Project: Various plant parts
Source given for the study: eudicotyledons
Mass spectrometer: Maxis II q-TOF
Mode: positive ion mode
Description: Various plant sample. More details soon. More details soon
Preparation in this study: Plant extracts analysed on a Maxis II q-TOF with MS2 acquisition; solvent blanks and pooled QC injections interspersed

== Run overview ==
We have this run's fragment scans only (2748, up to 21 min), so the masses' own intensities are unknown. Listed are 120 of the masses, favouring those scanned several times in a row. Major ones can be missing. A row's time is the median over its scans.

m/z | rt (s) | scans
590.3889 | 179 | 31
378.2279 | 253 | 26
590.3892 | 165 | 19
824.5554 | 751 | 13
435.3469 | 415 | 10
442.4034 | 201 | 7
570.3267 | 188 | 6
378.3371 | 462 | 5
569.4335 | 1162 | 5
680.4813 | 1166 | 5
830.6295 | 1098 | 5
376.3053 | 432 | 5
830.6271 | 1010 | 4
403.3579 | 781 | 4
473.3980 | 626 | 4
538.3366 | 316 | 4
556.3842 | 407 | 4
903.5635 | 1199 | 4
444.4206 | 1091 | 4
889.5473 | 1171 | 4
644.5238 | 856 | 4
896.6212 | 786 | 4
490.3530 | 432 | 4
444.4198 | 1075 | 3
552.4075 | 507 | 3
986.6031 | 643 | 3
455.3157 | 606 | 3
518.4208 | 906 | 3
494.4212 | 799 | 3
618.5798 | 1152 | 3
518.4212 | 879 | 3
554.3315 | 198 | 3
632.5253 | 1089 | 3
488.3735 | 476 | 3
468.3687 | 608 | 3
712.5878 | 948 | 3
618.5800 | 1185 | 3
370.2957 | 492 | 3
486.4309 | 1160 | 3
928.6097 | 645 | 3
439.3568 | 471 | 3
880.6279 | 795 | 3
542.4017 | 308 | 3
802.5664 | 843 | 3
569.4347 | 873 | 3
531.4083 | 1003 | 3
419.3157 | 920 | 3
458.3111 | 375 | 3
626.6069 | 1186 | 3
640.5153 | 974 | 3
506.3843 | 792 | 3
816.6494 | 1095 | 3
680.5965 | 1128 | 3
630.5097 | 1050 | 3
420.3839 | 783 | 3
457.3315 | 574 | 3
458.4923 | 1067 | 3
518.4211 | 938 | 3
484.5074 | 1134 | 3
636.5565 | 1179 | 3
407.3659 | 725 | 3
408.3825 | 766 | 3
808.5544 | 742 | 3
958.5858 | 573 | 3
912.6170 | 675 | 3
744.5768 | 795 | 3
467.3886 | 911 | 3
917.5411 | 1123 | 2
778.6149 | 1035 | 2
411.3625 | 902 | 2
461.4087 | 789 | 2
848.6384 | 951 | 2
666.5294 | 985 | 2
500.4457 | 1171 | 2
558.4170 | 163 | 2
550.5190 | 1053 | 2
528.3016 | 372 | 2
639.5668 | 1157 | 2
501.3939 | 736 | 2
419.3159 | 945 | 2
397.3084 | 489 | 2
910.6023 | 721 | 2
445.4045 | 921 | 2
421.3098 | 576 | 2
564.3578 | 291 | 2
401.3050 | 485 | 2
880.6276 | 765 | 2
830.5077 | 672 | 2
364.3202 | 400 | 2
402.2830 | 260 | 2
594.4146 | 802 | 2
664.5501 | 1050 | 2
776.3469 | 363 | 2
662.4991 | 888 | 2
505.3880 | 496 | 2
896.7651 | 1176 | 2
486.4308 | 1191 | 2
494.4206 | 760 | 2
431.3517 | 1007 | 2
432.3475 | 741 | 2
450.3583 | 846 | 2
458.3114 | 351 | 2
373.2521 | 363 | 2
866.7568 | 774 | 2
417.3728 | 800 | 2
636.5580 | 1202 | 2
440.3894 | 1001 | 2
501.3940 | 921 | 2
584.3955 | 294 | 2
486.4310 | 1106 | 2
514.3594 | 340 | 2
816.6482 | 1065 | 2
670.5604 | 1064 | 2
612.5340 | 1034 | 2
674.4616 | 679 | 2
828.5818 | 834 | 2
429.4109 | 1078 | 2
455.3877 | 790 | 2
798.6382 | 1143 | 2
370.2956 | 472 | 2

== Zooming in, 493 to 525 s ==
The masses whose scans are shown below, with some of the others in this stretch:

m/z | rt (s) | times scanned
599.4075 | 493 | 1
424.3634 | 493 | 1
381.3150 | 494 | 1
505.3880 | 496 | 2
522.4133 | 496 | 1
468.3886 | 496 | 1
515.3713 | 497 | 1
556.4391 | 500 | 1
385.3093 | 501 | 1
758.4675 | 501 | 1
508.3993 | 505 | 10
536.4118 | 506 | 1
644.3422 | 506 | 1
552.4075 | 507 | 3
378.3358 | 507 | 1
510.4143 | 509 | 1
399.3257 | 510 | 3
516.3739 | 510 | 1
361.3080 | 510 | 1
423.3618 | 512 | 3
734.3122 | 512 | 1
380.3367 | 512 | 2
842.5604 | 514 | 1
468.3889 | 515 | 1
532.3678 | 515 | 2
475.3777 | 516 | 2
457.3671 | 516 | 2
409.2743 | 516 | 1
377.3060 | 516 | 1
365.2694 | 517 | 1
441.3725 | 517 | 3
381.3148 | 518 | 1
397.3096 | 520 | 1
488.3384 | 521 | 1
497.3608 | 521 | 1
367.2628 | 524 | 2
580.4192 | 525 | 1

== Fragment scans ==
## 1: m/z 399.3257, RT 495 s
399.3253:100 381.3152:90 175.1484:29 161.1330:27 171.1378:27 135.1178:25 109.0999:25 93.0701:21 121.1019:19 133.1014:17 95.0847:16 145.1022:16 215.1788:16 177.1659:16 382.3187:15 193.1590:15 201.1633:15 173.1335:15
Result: Composition C27H43O2+; not identified further.
Annotated peaks: 399.3253 C27H43O2+ (precursor); 381.3152 C27H41O+; 215.1788 C16H23+; 201.1633 C15H21+; 193.1590 C13H21O+; 171.1378 C10H19O2+; 95.0847 C7H11+; 93.0701 C7H9+

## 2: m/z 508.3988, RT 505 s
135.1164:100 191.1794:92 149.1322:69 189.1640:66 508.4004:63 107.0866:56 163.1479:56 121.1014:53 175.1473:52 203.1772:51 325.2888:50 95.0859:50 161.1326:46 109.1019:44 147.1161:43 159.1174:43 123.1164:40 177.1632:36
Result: C30H54NO5+; most likely C30H50O5 as [M+NH4]+. No structure assigned.
Annotated peaks: 508.4004 C30H54NO5+ (precursor); 191.1794 C14H23+; 189.1640 C14H21+; 177.1632 C13H21+; 109.1019 C8H13+; 95.0859 C7H11+

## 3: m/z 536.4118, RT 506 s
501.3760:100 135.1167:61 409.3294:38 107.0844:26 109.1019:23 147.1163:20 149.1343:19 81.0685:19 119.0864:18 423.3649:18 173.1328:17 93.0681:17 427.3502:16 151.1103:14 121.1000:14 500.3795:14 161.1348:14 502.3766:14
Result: Best ion formula, uncertain: C32H58NO3S+.
Annotated peaks: 501.3760 C32H53O2S+; 423.3649 C27H51OS+; 173.1328 C13H17+; 119.0864 C9H11+; 109.1019 C8H13+

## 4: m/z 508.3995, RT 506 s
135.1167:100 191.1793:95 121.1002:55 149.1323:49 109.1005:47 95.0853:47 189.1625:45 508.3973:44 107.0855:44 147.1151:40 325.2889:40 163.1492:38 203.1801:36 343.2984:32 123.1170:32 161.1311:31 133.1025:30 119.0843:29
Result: C30H54NO5+; most likely C30H50O5 as [M+NH4]+. No structure assigned.
Annotated peaks: 508.3973 C30H54NO5+ (precursor); 343.2984 C24H39O+; 191.1793 C14H23+; 109.1005 C8H13+; 107.0855 C8H11+; 95.0853 C7H11+

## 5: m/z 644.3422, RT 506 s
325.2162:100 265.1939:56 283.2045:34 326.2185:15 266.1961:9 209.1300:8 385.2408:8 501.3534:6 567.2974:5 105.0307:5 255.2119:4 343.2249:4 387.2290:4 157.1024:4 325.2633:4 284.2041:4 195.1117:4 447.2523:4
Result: C35H50NO10+; most likely C35H46O10 as [M+NH4]+. No structure assigned.
Annotated peaks: 567.2974 C33H43O8+; 325.2162 C22H29O2+; 283.2045 C20H27O+; 265.1939 C20H25+

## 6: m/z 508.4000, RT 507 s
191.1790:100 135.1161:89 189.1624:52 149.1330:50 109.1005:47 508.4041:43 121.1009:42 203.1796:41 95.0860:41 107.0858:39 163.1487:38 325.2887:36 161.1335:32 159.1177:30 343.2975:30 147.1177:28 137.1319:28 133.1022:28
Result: C30H54NO5+; most likely C30H50O5 as [M+NH4]+. No structure assigned.
Annotated peaks: 508.4041 C30H54NO5+ (precursor); 191.1790 C14H23+; 137.1319 C10H17+; 109.1005 C8H13+; 107.0858 C8H11+; 95.0860 C7H11+

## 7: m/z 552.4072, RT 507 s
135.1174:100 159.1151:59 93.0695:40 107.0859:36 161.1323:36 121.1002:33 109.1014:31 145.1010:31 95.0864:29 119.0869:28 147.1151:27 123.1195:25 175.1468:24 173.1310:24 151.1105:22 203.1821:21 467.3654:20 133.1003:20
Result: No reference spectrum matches. Formula: undetermined. Fragments with one fitting formula: 145.1010 C11H13+, 109.1014 C8H13+, 107.0859 C8H11+, 93.0695 C7H9+.

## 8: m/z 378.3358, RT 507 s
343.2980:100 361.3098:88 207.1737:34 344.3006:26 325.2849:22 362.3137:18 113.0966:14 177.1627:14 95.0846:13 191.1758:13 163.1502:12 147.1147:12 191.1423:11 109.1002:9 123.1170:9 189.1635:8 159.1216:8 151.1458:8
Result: C24H44NO2+; most likely C24H40O2 as [M+NH4]+. No structure assigned. Likely class: Steroids and steroid derivatives.
Annotated peaks: 361.3098 C24H41O2+; 343.2980 C24H39O+; 207.1737 C14H23O+; 191.1423 C13H19O+; 189.1635 C14H21+; 113.0966 C7H13O+; 109.1002 C8H13+; 95.0846 C7H11+
Ranked candidates for C24H40O2 [M+NH4]+: 0.13 Aglaiabbreviatin C, CC(=O)C1CCC2(C)C1CCC1C3(C)CCC(O)C(C)(C)C3CCC12C; 0.87 none of these

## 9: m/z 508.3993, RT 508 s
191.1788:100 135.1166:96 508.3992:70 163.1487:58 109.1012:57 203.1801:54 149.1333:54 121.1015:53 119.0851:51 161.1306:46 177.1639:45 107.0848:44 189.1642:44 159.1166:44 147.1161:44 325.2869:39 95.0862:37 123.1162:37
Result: C30H54NO5+; most likely C30H50O5 as [M+NH4]+. No structure assigned.
Annotated peaks: 508.3992 C30H54NO5+ (precursor); 191.1788 C14H23+; 189.1642 C14H21+; 177.1639 C13H21+; 119.0851 C9H11+; 109.1012 C8H13+; 107.0848 C8H11+; 95.0862 C7H11+

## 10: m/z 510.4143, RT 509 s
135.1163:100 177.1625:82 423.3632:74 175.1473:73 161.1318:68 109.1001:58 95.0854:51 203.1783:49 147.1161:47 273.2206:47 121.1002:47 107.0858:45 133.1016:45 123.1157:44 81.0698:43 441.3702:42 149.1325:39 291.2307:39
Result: Best ion formula, uncertain: C30H56NO5+.
Annotated peaks: 291.2307 C19H31O2+; 273.2206 C19H29O+; 107.0858 C8H11+; 95.0854 C7H11+; 81.0698 C6H9+

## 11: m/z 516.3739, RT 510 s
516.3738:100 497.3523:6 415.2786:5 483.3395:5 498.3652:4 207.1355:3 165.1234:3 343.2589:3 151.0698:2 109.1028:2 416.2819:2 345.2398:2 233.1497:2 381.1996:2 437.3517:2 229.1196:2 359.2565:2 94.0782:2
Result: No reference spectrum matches. Formula: undetermined. Losses from the precursor: H2O to 498.3652. Fragments with one fitting formula: 165.1234 C6H17N2O3+.

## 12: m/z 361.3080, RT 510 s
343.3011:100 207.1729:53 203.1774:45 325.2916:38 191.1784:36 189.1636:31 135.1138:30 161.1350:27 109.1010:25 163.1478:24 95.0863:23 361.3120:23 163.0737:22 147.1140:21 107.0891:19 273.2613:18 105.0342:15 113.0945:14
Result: Comes out with scan 8, and the two masses fit one molecule, C24H40O2, as [M+NH4]+ there and [M+H]+ here. Going by this scan only: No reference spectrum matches. Formula: undetermined. Fragments with one fitting formula: 109.1010 C8H13+.

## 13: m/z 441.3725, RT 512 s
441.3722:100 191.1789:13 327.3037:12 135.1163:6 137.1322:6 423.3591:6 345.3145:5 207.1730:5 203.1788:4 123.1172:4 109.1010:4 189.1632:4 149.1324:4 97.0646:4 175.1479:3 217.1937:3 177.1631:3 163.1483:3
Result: Composition C30H49O2+; not identified further.
Annotated peaks: 441.3722 C30H49O2+ (precursor); 345.3145 C24H41O+; 327.3037 C24H39+; 191.1789 C14H23+; 189.1632 C14H21+; 177.1631 C13H21+; 137.1322 C10H17+; 109.1010 C8H13+; 97.0646 C6H9O+

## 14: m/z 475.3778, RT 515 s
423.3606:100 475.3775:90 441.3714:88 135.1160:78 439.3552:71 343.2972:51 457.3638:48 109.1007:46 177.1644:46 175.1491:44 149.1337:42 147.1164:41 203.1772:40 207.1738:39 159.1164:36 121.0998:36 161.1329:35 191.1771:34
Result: Composition C30H51O4+; not identified further. Likely class: Prenol lipids.
Annotated peaks: 475.3775 C30H51O4+ (precursor); 439.3552 C30H47O2+; 207.1738 C14H23O+; 177.1644 C13H21+; 109.1007 C8H13+

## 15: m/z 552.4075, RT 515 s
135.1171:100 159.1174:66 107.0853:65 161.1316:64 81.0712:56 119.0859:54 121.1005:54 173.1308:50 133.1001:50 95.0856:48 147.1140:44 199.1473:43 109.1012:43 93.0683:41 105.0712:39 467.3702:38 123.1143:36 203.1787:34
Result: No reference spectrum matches. Formula: undetermined. Fragments with one fitting formula: 119.0859 C9H11+, 109.1012 C8H13+, 107.0853 C8H11+, 95.0856 C7H11+.

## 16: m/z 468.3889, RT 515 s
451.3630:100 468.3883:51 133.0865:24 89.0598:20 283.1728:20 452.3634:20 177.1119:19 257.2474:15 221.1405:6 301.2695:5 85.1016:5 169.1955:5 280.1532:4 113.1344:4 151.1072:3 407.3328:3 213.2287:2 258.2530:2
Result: C24H54NO7+; most likely C24H50O7 as [M+NH4]+. No structure assigned. Likely class: Organooxygen compounds.
Annotated peaks: 468.3883 C24H54NO7+ (precursor); 451.3630 C24H51O7+; 257.2474 C16H33O2+; 169.1955 C12H25+; 85.1016 C6H13+
Ranked candidates for C24H50O7 [M+NH4]+: 0.54 Hexaethylene glycol monododecyl ether, CCCCCCCCCCCCOCCOCCOCCOCCOCCOCCO; 0.46 none of these

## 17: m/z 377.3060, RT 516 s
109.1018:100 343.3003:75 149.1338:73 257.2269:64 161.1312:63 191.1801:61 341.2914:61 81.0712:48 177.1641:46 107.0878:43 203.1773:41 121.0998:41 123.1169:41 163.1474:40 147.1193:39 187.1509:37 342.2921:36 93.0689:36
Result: Composition C24H41O3+; not identified further.

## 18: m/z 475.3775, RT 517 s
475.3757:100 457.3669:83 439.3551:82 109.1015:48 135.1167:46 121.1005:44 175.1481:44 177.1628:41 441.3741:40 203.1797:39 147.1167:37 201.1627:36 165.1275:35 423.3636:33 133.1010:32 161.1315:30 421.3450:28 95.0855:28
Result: Composition C30H51O4+; not identified further.
Annotated peaks: 475.3757 C30H51O4+ (precursor); 457.3669 C30H49O3+; 439.3551 C30H47O2+; 421.3450 C30H45O+; 177.1628 C13H21+; 165.1275 C11H17O+; 109.1015 C8H13+; 95.0855 C7H11+

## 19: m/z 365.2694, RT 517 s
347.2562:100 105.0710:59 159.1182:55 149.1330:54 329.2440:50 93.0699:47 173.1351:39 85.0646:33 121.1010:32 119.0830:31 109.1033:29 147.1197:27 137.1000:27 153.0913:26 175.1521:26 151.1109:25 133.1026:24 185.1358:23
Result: Best ion formula, uncertain: C22H37O4+.

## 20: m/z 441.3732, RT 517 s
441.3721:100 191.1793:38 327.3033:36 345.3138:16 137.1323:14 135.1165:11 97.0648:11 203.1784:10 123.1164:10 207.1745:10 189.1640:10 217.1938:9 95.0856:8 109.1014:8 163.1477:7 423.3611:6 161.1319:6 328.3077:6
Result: Composition C30H49O2+; not identified further.
Annotated peaks: 441.3721 C30H49O2+ (precursor); 423.3611 C30H47O+; 345.3138 C24H41O+; 327.3033 C24H39+; 207.1745 C14H23O+; 191.1793 C14H23+; 189.1640 C14H21+; 137.1323 C10H17+; 109.1014 C8H13+; 97.0648 C6H9O+; 95.0856 C7H11+

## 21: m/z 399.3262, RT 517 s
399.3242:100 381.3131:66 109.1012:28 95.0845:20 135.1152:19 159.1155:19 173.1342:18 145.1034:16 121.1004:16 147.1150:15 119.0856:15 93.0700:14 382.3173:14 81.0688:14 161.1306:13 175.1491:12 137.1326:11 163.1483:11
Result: Composition C27H43O2+; not identified further.

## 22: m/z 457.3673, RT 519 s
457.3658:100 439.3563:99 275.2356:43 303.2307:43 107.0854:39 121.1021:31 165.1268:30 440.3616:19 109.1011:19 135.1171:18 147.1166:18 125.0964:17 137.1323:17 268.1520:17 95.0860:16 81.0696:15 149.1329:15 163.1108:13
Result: C30H49O3+; most likely C30H48O3 as [M+H]+. No structure assigned.
Annotated peaks: 457.3658 C30H49O3+ (precursor); 439.3563 C30H47O2+; 303.2307 C20H31O2+; 165.1268 C11H17O+; 163.1108 C11H15O+; 137.1323 C10H17+; 125.0964 C8H13O+; 109.1011 C8H13+; 107.0854 C8H11+; 95.0860 C7H11+; 81.0696 C6H9+

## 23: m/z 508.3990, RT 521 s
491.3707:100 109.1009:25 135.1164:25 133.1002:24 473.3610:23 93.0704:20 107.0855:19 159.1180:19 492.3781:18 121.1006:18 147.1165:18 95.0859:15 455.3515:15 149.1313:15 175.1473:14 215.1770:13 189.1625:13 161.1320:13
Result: Composition C30H54NO5+; not identified further.
Annotated peaks: 491.3707 C30H51O5+; 473.3610 C30H49O4+; 455.3515 C30H47O3+; 109.1009 C8H13+; 107.0855 C8H11+; 95.0859 C7H11+; 93.0704 C7H9+

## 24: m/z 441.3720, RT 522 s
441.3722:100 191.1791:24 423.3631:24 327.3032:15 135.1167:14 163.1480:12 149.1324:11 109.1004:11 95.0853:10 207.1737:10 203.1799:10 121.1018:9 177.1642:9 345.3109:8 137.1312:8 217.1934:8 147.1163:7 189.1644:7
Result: Composition C30H49O2+; not identified further.
Annotated peaks: 441.3722 C30H49O2+ (precursor); 423.3631 C30H47O+; 327.3032 C24H39+; 207.1737 C14H23O+; 191.1791 C14H23+; 189.1644 C14H21+; 177.1642 C13H21+; 109.1004 C8H13+; 95.0853 C7H11+

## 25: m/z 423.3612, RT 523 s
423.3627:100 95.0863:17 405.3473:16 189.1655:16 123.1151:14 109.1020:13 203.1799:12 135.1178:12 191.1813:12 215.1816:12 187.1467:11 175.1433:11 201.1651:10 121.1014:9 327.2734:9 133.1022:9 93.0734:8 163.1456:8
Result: Composition C30H47O+; not identified further.

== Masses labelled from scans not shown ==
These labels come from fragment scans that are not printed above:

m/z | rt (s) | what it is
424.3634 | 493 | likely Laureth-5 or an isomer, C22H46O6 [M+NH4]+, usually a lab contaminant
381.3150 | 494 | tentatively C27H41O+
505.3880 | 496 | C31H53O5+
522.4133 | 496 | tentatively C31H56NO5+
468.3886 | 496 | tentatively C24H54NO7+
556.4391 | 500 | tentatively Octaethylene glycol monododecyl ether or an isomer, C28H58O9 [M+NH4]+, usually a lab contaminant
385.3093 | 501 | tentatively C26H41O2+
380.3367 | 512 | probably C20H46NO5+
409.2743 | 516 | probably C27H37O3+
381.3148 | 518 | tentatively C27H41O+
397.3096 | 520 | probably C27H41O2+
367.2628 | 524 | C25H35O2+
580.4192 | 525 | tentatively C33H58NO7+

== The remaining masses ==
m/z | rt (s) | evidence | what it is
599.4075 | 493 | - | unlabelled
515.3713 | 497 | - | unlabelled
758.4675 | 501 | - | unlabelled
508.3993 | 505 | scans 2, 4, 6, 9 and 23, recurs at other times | probably C30H50O5 [M+NH4]+ (perhaps background, or a peak's tail)
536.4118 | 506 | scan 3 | tentatively C32H58NO3S+
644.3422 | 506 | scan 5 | probably C35H46O10 [M+NH4]+
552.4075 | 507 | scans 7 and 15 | unlabelled
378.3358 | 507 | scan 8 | probably C24H40O2 [M+NH4]+
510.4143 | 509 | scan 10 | tentatively C30H56NO5+
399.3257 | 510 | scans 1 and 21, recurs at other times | C27H43O2+ (perhaps background, or a peak's tail)
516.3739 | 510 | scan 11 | unlabelled
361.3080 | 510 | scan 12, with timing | probably [M+H]+ of the molecule that gives 378.3358 (C24H40O2)
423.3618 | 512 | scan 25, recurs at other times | probably C30H47O+ (perhaps background, or a peak's tail)
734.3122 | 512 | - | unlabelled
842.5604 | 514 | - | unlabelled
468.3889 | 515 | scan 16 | probably C24H50O7 [M+NH4]+
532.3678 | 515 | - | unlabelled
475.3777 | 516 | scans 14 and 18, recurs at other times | C30H51O4+ (perhaps background, or a peak's tail)
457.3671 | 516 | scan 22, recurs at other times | probably C30H48O3 [M+H]+ (perhaps background, or a peak's tail)
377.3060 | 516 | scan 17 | probably C24H41O3+
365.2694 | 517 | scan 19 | tentatively C22H37O4+
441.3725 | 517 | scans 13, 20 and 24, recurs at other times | C30H49O2+ (perhaps background, or a peak's tail)
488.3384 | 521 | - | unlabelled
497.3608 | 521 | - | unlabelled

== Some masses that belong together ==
- At 507 s, 2 masses probably come from one molecule, C24H40O2: 378.3358 [M+NH4]+ and 361.3080 [M+H]+.